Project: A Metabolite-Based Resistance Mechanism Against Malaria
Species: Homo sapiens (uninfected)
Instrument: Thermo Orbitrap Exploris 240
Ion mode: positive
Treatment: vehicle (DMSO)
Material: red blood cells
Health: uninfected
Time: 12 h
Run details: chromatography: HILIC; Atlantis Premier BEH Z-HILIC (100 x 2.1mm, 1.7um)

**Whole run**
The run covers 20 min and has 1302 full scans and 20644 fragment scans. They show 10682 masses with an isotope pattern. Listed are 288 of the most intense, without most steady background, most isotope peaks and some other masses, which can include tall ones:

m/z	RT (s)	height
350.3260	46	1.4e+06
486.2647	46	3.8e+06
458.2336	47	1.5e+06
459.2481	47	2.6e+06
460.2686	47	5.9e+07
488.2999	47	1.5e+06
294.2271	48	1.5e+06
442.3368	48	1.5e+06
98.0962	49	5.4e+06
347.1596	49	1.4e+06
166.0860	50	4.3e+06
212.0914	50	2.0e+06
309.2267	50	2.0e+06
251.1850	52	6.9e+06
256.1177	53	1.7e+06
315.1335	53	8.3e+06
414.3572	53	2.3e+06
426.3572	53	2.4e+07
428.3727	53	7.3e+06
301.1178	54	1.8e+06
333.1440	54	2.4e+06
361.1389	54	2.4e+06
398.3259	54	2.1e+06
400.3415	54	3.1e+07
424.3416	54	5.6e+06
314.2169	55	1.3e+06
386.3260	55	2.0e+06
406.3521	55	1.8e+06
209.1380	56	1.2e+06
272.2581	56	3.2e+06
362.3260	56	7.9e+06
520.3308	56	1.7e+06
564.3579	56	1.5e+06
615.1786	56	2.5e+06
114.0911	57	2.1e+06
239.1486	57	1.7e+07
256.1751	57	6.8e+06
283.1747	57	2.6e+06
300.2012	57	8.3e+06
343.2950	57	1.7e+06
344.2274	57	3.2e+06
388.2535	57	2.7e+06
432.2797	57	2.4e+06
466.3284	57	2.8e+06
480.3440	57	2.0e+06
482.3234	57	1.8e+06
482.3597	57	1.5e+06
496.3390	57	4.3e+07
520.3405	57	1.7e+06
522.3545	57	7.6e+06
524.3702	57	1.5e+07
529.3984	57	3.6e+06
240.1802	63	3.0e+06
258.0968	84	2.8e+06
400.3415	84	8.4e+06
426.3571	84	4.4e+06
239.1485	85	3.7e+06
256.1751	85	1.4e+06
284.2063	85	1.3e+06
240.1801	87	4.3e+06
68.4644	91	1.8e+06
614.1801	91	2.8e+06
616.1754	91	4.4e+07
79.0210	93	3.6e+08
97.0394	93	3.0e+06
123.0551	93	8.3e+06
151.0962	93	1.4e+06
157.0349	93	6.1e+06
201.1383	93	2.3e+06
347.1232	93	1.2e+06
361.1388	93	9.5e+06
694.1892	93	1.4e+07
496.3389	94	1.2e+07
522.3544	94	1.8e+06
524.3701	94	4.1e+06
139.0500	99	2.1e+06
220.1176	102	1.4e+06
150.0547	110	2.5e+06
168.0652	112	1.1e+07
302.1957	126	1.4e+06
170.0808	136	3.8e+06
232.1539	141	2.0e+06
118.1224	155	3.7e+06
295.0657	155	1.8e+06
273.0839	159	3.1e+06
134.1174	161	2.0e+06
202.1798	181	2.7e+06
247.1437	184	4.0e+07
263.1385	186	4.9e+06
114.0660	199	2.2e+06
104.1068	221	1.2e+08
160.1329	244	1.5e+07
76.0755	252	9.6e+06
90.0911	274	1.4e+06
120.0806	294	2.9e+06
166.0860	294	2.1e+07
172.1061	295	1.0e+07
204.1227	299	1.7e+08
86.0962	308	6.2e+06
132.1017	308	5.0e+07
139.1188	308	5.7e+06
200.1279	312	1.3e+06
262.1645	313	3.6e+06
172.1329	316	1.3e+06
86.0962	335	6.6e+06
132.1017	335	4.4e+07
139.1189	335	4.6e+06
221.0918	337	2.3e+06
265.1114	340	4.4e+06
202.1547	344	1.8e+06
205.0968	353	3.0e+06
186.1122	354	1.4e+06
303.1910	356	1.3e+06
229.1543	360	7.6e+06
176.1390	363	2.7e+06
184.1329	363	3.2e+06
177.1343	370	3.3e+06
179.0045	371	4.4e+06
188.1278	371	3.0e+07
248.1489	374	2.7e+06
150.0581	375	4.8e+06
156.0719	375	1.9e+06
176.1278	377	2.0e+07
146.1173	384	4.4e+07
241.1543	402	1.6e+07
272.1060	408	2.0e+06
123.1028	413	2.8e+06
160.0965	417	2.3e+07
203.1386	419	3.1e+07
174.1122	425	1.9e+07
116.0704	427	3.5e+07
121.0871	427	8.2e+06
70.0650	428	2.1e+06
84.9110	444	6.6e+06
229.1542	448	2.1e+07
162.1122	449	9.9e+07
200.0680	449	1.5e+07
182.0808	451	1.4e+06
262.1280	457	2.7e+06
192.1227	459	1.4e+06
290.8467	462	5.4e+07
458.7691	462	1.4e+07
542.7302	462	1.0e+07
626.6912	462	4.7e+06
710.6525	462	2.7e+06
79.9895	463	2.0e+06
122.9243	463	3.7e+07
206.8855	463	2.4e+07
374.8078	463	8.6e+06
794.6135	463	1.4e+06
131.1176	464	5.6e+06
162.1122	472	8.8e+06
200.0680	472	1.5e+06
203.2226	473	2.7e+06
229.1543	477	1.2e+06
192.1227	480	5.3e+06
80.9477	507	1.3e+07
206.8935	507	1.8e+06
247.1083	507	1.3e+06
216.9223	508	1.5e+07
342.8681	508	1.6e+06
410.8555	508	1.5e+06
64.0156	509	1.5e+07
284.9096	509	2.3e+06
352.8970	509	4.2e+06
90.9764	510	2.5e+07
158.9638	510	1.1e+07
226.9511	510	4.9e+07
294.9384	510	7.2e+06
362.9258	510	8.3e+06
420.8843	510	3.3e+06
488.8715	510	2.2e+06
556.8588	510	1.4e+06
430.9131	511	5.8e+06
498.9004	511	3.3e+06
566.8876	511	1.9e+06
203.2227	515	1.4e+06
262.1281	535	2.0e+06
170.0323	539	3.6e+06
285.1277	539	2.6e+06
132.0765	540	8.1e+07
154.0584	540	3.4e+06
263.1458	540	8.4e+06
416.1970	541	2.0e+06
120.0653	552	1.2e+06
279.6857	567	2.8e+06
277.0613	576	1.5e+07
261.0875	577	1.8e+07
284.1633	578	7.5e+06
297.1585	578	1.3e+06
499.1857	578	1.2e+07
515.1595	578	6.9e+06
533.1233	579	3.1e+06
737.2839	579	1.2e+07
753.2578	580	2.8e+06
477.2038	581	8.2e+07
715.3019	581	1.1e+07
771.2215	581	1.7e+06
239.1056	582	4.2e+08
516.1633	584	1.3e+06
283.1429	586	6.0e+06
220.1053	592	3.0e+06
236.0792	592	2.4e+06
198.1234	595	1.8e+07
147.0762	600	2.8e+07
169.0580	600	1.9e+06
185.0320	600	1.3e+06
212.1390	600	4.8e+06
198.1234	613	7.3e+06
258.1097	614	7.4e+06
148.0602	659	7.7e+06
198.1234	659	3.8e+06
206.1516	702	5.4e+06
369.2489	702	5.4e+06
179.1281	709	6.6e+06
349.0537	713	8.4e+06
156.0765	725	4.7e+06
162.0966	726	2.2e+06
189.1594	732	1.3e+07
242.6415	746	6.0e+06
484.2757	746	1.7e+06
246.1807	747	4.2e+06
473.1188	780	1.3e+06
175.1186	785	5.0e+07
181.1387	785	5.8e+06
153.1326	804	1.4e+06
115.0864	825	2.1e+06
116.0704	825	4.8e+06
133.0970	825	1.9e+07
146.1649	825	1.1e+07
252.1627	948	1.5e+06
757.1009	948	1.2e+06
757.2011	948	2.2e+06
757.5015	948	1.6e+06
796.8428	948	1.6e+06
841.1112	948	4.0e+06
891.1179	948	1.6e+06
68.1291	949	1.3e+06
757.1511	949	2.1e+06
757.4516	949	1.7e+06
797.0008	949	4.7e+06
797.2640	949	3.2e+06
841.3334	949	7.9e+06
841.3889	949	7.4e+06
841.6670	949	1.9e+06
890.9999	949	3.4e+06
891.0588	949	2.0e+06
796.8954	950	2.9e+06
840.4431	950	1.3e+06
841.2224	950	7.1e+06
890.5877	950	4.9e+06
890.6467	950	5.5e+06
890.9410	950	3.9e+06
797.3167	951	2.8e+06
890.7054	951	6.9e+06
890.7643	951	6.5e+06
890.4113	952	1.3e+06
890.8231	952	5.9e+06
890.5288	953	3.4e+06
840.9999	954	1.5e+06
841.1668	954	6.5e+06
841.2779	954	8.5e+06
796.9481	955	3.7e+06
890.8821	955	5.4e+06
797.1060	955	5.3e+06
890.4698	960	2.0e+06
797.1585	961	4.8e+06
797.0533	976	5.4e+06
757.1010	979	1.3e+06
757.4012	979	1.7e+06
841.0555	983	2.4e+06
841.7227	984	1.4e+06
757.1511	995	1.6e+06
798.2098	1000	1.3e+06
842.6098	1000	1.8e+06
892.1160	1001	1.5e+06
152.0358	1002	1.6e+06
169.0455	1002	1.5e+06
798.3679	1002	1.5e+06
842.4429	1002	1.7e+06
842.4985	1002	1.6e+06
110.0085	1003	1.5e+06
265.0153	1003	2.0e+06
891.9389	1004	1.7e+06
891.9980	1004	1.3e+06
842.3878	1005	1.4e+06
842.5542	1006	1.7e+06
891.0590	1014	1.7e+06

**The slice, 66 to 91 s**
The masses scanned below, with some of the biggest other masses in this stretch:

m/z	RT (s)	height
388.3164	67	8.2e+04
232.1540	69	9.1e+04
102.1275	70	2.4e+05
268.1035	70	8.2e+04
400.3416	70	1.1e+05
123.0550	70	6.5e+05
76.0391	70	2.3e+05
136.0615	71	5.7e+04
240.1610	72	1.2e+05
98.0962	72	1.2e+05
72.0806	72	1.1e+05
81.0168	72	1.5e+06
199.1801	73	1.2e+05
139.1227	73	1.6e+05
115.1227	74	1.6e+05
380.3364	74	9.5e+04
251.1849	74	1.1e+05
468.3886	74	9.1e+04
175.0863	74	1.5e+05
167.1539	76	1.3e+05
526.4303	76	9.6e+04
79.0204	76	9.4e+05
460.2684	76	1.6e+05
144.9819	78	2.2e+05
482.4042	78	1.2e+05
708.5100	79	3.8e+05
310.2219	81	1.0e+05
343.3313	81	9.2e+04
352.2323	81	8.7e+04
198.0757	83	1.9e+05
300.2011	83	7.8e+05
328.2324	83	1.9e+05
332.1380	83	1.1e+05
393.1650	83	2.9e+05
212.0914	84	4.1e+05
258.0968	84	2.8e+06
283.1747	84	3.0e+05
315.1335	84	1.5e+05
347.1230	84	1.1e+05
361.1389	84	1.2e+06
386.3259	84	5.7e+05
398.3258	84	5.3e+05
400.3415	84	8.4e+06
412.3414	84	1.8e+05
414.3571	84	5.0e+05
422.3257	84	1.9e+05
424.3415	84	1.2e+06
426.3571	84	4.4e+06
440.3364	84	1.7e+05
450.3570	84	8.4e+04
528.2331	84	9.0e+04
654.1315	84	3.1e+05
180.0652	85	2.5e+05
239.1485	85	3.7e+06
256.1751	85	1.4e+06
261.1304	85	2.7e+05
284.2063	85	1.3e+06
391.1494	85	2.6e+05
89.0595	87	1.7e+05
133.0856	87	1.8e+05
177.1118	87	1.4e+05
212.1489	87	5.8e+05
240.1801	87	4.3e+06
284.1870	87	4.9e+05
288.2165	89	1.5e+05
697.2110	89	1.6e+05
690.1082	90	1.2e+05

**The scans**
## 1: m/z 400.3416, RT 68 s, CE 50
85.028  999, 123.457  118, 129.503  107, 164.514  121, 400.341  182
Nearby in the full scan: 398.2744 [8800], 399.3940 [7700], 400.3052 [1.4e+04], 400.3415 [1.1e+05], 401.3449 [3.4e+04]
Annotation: Composition C23H46NO4+; not identified further. (p = 0.98). Likely class: Fatty Acyls. This scan alone may not settle the call.
Assigned peaks: 85.028 = C4H5O2+; 400.341 = precursor

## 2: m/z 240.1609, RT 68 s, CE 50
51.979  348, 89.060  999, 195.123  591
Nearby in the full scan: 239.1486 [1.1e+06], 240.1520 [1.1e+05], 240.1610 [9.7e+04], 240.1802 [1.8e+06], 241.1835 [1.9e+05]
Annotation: Tentative composition C10H24NO5+. What was isolated is the M+2 isotope of that ion. (p = 0.71) The spectrum may be mixed.

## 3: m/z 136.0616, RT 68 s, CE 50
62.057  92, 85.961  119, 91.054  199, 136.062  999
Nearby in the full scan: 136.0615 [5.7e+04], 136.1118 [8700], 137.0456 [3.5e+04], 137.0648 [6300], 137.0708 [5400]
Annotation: Tentative composition C5H6N5+.

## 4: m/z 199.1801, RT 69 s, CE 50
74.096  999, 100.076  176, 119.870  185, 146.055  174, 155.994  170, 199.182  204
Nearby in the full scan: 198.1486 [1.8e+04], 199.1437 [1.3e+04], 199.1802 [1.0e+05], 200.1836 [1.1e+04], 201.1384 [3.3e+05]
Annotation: Ion C11H23N2O+, likely [M+H]+ of C11H22N2O; structure open. (p = 0.81).
Chance of each structure for C11H22N2O [M+H]+: 3-cyclohexyl-1,1-diethylurea, CCN(CC)C(=O)NC1CCCCC1 (37%); other (63%)
Assigned peaks: 74.096 = C4H12N+; 100.076 = C5H10NO+ (C6H13N lost); 199.182 = precursor

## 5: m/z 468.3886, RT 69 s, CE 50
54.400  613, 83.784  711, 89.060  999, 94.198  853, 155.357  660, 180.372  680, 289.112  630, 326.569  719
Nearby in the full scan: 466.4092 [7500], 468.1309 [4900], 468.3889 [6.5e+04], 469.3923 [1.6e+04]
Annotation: Tentative composition C24H54NO7+. This scan alone may not settle the call. Much of the strong signal is not assigned to this ion.

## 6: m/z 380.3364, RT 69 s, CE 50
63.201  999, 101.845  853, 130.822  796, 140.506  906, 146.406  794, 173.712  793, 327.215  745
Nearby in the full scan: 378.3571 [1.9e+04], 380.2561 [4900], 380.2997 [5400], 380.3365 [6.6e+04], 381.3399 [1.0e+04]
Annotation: Tentative composition C20H46NO5+. This ion alone may not settle the call. Much of the strong signal is not assigned to this ion.

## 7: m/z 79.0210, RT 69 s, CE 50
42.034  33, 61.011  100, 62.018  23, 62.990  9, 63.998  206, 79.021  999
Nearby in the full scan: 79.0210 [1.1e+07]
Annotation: [M+H]+ of C2H6OS, probably Dimethyl sulfoxide, C[S+](C)[O-]. (p = 0.77).
Chance of each structure for C2H6OS [M+H]+: Dimethyl sulfoxide, C[S+](C)[O-] (77%); other (23%)
Assigned peaks: 61.011 = C2H5S+ (H2O lost); 62.990 = CH3OS+ (CH4 lost); 79.021 = precursor

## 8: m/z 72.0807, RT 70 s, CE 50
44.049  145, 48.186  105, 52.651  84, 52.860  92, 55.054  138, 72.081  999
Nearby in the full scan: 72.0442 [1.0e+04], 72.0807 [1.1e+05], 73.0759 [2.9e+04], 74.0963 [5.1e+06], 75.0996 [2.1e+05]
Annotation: Ion C4H10N+, likely [M+H]+ of C4H9N; structure open. (p = 0.88).
Chance of each structure for C4H9N [M+H]+: Pyrrolidine, C1CCNC1 (18%); butan-1-imine, CCCC=N (3%); other (79%)
Assigned peaks: 44.049 = C2H6N+ (C2H4 lost); 55.054 = C4H7+ (NH3 lost); 72.081 = precursor

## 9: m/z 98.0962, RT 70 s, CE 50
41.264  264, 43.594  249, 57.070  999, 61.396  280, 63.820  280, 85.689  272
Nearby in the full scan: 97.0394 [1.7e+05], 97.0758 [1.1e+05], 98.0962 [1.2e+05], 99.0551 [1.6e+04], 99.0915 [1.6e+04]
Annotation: Composition C6H12N+; not identified further. This scan alone may not settle the call.

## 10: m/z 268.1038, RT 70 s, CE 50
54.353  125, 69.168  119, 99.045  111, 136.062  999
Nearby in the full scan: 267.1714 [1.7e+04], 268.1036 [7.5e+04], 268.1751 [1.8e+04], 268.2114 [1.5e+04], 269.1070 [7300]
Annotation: Composition C10H14N5O4+; not identified further. This scan alone may not settle the call. (p = 0.94).
Chance of each structure for C10H13N5O4 [M+H]+: 2-(hydroxymethyl)-5-(2-imino-1H-purin-9-yl)oxolane-3,4-diol, N=c1nc2c(c[nH]1)ncn2C1OC(CO)C(O)C1O (17%); Adenosine, Nc1ncnc2c1ncn2C1OC(CO)C(O)C1O (4%); 2-(6-aminopurin-9-yl)oxane-3,4,5-triol, Nc1ncnc2c1ncn2C1OCC(O)C(O)C1O (4%); other (75%)
Assigned peaks: 99.045 = C5H7O2+; 136.062 = C5H6N5+

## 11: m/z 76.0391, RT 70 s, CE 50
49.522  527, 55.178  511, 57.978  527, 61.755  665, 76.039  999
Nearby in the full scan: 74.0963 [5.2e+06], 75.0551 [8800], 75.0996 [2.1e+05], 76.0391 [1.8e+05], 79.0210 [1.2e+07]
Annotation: Tentative composition C2H6NO2+. This scan alone may not settle the call. Much of the strong signal is not assigned to this ion.

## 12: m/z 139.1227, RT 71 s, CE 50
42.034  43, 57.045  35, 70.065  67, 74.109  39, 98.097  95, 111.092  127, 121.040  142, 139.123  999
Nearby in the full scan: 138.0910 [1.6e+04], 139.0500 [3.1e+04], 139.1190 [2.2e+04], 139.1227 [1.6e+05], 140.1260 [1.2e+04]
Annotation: Composition C8H15N2+; not identified further. (p = 0.92).
Assigned peaks: 42.034 = C2H4N+ (C6H11N lost); 57.045 = C2H5N2+ (C6H10 lost); 70.065 = C4H8N+ (C4H7N lost); 98.097 = C6H12N+ (C2H3N lost); 111.092 = C6H11N2+ (C2H4 lost); 139.123 = precursor

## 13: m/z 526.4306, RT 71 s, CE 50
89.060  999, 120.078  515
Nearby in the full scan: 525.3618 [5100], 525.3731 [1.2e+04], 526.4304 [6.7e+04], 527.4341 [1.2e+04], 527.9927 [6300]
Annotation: Tentatively CCCCCCCCCCCCCOCCOCCOCCOCCOCCOCCOCCO or a related isomer (C27H56O8, [M+NH4]+). (p = 0.65) Likely class: Organooxygen compounds. This scan alone may not settle the call.

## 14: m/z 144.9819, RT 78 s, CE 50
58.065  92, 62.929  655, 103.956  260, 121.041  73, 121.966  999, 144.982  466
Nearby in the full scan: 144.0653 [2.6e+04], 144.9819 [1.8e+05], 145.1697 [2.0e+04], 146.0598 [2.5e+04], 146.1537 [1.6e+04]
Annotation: Likely inorganic or metal-containing ion. (p = 0.65)

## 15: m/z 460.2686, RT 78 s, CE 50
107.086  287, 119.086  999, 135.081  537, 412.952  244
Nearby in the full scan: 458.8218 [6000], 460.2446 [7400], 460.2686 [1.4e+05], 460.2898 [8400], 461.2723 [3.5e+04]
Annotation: Tentative composition C26H38NO6+. (p = 0.72).
Assigned peaks: 107.086 = C8H11+; 119.086 = C9H11+; 135.081 = C9H11O+

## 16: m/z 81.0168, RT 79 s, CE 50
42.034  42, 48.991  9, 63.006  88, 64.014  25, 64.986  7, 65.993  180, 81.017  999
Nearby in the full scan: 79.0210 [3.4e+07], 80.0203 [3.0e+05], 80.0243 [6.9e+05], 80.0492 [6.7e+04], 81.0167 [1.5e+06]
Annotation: Losses from the precursor: H2O to 63.006. Fragments with one fitting formula: 42.034 C2H4N+. No confident formula. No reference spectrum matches.

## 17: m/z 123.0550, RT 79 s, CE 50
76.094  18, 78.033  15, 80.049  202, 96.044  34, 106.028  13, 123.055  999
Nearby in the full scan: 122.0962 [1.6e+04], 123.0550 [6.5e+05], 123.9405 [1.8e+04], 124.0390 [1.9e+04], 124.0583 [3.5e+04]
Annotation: [M+H]+ of C6H6N2O; probably Nicotinamide, NC(=O)c1cccnc1 or a near isomer. (p = 0.72). Likely class: Pyridines and derivatives.
Chance of each structure for C6H6N2O [M+H]+: Nicotinamide, NC(=O)c1cccnc1 (44%); other (56%)
Assigned peaks: 78.033 = C5H4N+ (CH3NO lost); 80.049 = C5H6N+ (HNCO lost); 96.044 = C5H6NO+ (HCN lost); 106.028 = C6H4NO+ (NH3 lost); 123.055 = precursor

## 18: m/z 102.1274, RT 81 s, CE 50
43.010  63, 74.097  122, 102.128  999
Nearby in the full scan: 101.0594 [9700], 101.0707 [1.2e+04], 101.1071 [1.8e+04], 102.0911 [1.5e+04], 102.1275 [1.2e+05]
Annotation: [M+H]+ of C6H15N, probably Triethylamine, CCN(CC)CC. (p = 0.72). Likely class: Organonitrogen compounds. This scan alone may not settle the call.
Chance of each structure for C6H15N [M+H]+: Triethylamine, CCN(CC)CC (72%); other (28%)
Assigned peaks: 74.097 = C4H12N+ (C2H4 lost); 102.128 = precursor

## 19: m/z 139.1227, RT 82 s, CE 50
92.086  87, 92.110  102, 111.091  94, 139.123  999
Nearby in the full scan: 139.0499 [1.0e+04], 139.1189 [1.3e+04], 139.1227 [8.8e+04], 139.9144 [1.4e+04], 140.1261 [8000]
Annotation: Tentative composition C8H15N2+.

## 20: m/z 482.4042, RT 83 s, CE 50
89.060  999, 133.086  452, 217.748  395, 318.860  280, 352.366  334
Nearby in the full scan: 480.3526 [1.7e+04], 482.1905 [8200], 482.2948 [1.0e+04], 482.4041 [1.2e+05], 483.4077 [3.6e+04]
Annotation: Ion C25H56NO7+, likely [M+NH4]+ of C25H52O7; structure open. (p = 0.91). Likely class: Organooxygen compounds. This scan alone may not settle the call.
Chance of each structure for C25H52O7 [M+NH4]+: CCCCCCCCCCCCCOCCOCCOCCOCCOCCOCCO (46%); CC(C)CCCCCCCCCCOCCOCCOCCOCCOCCOCCO (3%); other (51%)

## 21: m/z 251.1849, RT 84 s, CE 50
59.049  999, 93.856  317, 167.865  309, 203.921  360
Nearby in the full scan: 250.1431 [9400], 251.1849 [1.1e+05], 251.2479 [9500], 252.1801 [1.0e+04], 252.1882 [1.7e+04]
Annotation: Tentative composition C12H27O5+. (p = 0.52).
Assigned peaks: 59.049 = C3H7O+

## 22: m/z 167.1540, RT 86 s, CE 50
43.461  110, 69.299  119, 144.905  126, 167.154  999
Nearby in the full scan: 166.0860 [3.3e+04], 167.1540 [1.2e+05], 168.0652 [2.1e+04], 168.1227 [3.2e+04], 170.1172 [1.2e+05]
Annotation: Composition C10H19N2+; not identified further. This scan alone may not settle the call.

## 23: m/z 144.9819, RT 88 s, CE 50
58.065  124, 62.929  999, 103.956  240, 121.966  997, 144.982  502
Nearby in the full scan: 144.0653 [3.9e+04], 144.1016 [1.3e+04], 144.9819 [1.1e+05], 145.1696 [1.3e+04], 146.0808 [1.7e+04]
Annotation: Likely inorganic or metal-containing ion. (p = 0.65)

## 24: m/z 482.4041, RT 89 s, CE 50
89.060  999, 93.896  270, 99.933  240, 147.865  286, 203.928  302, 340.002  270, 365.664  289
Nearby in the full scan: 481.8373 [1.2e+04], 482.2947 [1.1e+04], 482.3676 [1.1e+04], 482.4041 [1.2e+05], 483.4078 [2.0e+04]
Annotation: Composition C25H56NO7+; not identified further. This scan alone may not settle the call. Much of the strong signal is not assigned to this ion.

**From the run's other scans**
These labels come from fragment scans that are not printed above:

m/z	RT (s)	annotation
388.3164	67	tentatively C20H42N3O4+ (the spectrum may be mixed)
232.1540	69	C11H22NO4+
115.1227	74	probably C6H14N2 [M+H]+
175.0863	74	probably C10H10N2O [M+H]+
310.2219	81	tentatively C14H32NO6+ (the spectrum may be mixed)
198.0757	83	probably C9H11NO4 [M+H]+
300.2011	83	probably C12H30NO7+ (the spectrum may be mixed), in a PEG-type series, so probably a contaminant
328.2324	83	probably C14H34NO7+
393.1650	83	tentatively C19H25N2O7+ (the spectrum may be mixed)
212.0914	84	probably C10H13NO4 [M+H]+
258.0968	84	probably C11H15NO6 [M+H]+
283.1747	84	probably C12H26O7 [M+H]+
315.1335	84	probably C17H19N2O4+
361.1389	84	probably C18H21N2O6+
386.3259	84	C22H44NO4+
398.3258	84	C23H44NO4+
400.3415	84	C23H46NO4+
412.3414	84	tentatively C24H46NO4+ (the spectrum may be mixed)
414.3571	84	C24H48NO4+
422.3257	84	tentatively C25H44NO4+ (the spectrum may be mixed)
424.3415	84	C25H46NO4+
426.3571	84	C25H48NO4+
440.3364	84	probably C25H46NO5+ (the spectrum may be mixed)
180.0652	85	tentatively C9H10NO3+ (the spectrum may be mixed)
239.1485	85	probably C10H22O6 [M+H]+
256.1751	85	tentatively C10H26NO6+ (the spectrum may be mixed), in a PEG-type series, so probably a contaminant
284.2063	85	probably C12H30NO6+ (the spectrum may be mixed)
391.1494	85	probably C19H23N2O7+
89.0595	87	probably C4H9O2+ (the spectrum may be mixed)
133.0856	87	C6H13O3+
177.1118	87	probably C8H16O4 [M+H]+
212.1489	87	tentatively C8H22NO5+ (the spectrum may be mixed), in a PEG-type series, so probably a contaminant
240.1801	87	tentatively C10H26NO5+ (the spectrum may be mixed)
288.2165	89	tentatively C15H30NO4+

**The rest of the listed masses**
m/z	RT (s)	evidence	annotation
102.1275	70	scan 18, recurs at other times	likely Triethylamine, C6H15N [M+H]+, usually a lab contaminant (perhaps background, or a peak's tail)
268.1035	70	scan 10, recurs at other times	probably C10H14N5O4+ (perhaps background, or a peak's tail)
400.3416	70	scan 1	probably C23H46NO4+
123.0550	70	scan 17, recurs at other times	likely Nicotinamide or an isomer, C6H6N2O [M+H]+ (perhaps background, or a peak's tail)
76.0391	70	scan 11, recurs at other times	tentatively C2H6NO2+ (the spectrum may be mixed) (perhaps background, or a peak's tail)
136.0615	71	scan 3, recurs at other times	tentatively C5H6N5+ (perhaps background, or a peak's tail)
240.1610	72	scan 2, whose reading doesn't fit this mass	not assigned
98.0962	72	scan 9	probably C6H12N+
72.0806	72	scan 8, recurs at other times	probably C4H9N [M+H]+ (perhaps background, or a peak's tail)
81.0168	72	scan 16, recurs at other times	not assigned (perhaps background, or a peak's tail)
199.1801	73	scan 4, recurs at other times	probably C11H22N2O [M+H]+ (perhaps background, or a peak's tail)
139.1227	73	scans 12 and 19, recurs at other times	C8H15N2+ (perhaps background, or a peak's tail)
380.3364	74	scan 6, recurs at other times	tentatively C20H46NO5+ (the spectrum may be mixed) (perhaps background, or a peak's tail)
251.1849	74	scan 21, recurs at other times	tentatively C12H27O5+ (perhaps background, or a peak's tail)
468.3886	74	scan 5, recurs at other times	tentatively C24H54NO7+ (the spectrum may be mixed) (perhaps background, or a peak's tail)
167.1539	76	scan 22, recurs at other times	probably C10H19N2+ (perhaps background, or a peak's tail)
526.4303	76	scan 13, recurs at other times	tentatively CCCCCCCCCCCCCOCCOCCOCCOCCOCCOCCOCCO or an isomer, C27H56O8 [M+NH4]+, usually a lab contaminant (perhaps background, or a peak's tail)
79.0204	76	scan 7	likely Dimethyl sulfoxide, C2H6OS [M+H]+, usually a lab contaminant
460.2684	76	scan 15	tentatively C26H38NO6+
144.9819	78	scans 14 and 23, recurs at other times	probably an inorganic or metal-containing ion (perhaps background, or a peak's tail)
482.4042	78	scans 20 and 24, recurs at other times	probably C25H52O7 [M+NH4]+ (perhaps background, or a peak's tail)
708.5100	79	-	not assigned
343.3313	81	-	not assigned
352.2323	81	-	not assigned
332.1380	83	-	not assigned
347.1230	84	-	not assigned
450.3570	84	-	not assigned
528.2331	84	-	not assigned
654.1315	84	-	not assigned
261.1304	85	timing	probably [M+Na]+ of the molecule that gives 239.1485 (C10H22O6)
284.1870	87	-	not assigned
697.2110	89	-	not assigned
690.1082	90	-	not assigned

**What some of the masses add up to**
- At 85 s, 2 masses probably come from one molecule, C10H22O6: 239.1485 [M+H]+ and 261.1304 [M+Na]+.